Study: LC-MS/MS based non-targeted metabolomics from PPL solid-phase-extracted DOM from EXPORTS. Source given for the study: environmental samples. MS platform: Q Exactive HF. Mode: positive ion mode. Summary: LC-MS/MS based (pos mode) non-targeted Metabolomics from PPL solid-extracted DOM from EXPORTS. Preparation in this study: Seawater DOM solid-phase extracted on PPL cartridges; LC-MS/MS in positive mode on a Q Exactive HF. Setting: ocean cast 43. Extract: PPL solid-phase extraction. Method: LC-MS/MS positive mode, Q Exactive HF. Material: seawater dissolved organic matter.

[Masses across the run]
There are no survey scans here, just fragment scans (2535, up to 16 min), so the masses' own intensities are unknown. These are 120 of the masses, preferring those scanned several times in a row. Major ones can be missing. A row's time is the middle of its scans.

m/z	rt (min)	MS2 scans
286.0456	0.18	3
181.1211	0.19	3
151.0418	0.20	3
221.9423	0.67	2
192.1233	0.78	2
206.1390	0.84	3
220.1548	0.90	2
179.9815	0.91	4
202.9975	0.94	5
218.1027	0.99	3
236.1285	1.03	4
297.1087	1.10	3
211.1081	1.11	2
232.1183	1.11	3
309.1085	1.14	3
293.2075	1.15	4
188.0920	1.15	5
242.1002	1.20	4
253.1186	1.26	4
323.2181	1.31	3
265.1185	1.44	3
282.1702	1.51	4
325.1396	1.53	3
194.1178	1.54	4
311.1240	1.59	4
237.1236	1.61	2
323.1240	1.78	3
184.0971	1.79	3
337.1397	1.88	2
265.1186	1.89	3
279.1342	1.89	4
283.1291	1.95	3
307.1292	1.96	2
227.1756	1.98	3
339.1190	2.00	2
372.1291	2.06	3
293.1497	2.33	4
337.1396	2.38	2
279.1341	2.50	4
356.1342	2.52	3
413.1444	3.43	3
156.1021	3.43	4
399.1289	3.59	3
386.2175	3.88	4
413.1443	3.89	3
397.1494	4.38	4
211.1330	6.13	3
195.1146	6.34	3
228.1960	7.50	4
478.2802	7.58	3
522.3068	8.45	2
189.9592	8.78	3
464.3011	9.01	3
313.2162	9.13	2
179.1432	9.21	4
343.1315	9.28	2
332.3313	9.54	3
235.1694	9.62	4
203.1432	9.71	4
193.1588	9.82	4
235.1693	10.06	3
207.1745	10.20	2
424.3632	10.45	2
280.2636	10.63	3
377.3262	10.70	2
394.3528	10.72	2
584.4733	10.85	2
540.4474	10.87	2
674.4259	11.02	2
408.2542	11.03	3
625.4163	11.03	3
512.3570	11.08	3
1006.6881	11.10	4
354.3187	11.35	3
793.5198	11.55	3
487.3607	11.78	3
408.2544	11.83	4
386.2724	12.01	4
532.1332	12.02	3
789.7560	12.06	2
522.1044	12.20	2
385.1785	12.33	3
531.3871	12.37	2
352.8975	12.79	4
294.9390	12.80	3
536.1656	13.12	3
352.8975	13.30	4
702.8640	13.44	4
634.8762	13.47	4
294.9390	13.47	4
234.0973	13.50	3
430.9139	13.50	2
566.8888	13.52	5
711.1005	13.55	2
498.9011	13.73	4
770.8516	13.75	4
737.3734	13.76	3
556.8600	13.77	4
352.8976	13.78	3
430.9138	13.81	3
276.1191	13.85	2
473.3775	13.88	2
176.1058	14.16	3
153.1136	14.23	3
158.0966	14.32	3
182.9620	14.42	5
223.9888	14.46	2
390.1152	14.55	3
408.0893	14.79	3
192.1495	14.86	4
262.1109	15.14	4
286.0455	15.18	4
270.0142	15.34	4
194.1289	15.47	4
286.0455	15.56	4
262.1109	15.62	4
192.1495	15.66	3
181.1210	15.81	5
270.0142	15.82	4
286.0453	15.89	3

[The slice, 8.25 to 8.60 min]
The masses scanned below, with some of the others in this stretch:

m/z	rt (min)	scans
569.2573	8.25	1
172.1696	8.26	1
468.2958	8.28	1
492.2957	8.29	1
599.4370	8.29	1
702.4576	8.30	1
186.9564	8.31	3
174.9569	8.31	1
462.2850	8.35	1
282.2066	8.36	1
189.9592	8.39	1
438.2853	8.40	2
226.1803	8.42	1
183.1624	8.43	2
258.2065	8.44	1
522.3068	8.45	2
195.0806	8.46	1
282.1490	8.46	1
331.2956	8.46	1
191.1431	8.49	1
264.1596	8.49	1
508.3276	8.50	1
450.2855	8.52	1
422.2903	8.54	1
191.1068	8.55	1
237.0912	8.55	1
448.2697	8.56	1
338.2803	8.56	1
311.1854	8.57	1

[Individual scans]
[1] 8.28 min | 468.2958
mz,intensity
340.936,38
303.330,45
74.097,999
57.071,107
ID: Ion formula probably C25H42NO7+. This ion alone may not settle the call. Confidence 0.52.
Fragment ions: 74.097 = C4H12N+ | 57.071 = C4H9+

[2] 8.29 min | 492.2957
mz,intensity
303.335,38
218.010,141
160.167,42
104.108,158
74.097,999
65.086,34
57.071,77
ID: Formula candidates: C27H42NO7+, score 0.70. Under C27H42NO7+: peaks explained: 104.108 C5H14NO+, 74.097 C4H12N+, 57.071 C4H9+. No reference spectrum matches.

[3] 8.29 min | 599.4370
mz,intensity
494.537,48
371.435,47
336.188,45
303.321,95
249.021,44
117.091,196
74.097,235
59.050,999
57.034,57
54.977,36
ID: Ion formula probably C30H63O11+. This ion alone may not settle the call. Confidence 0.81.
Fragment ions: 117.091 = C6H13O2+ | 59.050 = C3H7O+ | 57.034 = C3H5O+

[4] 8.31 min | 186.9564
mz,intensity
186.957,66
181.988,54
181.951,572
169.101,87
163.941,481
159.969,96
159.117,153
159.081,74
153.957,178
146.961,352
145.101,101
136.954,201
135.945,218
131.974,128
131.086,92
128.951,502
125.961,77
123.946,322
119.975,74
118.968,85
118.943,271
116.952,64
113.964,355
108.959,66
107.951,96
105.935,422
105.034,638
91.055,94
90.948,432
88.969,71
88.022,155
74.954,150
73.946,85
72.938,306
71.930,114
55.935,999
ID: Likely inorganic or metal-containing ion. Confidence 0.80.

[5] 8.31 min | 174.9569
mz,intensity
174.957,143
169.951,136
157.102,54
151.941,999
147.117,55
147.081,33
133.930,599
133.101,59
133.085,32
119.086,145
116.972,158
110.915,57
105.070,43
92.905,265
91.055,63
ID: Likely inorganic or metal-containing ion. Confidence 0.80.

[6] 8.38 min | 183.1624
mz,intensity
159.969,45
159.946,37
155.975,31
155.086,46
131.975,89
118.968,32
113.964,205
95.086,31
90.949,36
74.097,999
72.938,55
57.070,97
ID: Small ions: 74.097 C4H12N+. Formula: undetermined. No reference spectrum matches.

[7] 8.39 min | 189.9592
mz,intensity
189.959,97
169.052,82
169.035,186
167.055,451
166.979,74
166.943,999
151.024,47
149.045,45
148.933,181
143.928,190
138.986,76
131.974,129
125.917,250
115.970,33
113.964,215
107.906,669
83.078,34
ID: Likely inorganic or metal-containing ion. Confidence 0.80.

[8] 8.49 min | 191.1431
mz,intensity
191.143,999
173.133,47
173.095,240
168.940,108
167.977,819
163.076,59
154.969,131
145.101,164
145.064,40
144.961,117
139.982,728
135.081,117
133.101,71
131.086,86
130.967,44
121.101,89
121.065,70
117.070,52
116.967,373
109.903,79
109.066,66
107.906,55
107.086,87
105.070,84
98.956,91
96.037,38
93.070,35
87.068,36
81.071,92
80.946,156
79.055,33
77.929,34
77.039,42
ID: Ion formula C13H19O+; adduct and structure open. Much of the strong signal is not assigned to this ion.

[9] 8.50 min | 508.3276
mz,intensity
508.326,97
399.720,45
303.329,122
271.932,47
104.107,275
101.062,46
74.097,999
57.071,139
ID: Ion formula probably C28H46NO7+. This ion alone may not settle the call. Confidence 0.70.
Fragment ions: 508.326 = C28H46NO7+ precursor | 104.107 = C5H14NO+ | 74.097 = C4H12N+ | 57.071 = C4H9+

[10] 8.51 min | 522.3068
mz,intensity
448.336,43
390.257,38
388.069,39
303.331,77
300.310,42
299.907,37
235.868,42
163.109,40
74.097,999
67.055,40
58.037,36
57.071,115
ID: Ion formula probably C28H44NO8+. Confidence 0.56.
Fragment ions: 74.097 = C4H12N+ | 57.071 = C4H9+

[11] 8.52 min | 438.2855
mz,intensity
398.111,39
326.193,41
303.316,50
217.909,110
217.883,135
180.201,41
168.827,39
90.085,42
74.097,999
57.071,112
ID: Ion formula probably C24H40NO6+. This scan alone may not settle the call. Confidence 0.72.
Fragment ions: 74.097 = C4H12N+ | 57.071 = C4H9+

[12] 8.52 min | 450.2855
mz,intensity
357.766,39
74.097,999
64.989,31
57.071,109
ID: Ion formula probably C25H40NO6+. This scan alone may not settle the call. Confidence 0.74.
Fragment ions: 57.071 = C4H9+

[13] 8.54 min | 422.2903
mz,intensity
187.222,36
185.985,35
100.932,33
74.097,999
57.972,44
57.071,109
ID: Ion formula probably C24H40NO5+. Confidence 0.86.
Fragment ions: 74.097 = C4H12N+ | 57.071 = C4H9+

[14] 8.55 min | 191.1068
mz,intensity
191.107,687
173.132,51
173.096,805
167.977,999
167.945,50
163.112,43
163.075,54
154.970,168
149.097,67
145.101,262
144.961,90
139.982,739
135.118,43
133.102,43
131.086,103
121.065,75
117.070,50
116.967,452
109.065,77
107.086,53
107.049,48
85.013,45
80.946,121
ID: Ion formula C12H15O2+; adduct and structure open. Much of the strong signal is not assigned to this ion.

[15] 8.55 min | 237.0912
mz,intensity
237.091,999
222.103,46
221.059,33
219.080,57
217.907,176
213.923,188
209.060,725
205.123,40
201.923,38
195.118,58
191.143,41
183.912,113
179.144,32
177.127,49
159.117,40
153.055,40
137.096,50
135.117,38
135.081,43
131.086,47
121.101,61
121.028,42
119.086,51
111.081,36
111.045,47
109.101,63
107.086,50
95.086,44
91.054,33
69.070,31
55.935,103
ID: Ion C16H13O2+, likely [M+H]+ of C16H12O2; structure open. Confidence 0.71.
Fragment ions: 237.091 = C16H13O2+ precursor | 219.080 = C16H11O+ | 209.060 = C14H9O2+ | 121.028 = C7H5O2+ | 111.045 = C6H7O2+ | 91.054 = C7H7+
Candidates for C16H12O2 [M+H]+, with the chance of each: 1-prop-2-enylxanthen-9-one, C=CCc1cccc2oc3ccccc3c(=O)c12: 24% | 2-Ethylanthraquinone, CCc1ccc2c(c1)C(=O)c1ccccc1C2=O: 22% | 4-prop-2-enylxanthen-9-one, C=CCc1cccc2c(=O)c3ccccc3oc12: 10% | not listed: 44%

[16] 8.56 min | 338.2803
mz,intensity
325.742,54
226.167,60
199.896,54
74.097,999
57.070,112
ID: Ion C19H36N3O2+, likely [M+H]+ of C19H35N3O2; structure open. Confidence 0.92.
Fragment ions: 74.097 = C4H12N+ | 57.070 = C4H9+
Candidates for C19H35N3O2 [M+H]+, with the chance of each: CCc1onc(C(=O)NC(C)(C)C(CC)(CC)N(CC)CC)c1C: 10% | not listed: 90%

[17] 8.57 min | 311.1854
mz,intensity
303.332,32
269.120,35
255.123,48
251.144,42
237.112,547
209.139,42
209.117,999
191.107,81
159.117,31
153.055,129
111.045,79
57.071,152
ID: Ion C17H27O5+, likely [M+H]+ of C17H26O5; structure open. Confidence 0.81.
Fragment ions: 255.123 = C13H19O5+ | 237.112 = C13H17O4+ | 209.139 = C9H21O5+ | 209.117 = C12H17O3+ | 191.107 = C12H15O2+ | 153.055 = C8H9O3+ | 111.045 = C6H7O2+ | 57.071 = C4H9+

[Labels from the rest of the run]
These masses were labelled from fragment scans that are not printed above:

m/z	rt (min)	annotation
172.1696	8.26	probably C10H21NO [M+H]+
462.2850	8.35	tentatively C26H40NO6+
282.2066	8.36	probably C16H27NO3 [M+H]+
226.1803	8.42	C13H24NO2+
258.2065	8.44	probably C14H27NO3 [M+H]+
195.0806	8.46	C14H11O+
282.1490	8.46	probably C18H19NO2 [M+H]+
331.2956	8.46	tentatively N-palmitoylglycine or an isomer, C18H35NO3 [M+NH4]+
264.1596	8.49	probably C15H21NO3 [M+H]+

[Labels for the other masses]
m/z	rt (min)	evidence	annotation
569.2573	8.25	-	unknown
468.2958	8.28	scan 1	tentatively C25H42NO7+
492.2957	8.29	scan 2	unknown
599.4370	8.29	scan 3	tentatively C30H63O11+
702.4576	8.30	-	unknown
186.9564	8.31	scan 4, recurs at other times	probably an inorganic or metal-containing ion (perhaps background, or a peak's tail)
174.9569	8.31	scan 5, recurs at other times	probably an inorganic or metal-containing ion (perhaps background, or a peak's tail)
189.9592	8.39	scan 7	probably an inorganic or metal-containing ion
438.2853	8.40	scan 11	tentatively C24H40NO6+
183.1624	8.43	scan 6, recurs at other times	unknown (perhaps background, or a peak's tail)
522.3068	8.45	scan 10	tentatively C28H44NO8+
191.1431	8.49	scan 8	probably C13H19O+ (the spectrum may be mixed)
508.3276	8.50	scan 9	tentatively C28H46NO7+
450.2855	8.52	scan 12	tentatively C25H40NO6+
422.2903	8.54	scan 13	tentatively C24H40NO5+
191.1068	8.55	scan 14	probably C12H15O2+ (the spectrum may be mixed)
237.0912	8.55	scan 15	probably C16H12O2 [M+H]+
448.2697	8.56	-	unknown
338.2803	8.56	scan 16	probably C19H35N3O2 [M+H]+
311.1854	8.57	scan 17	probably C17H26O5 [M+H]+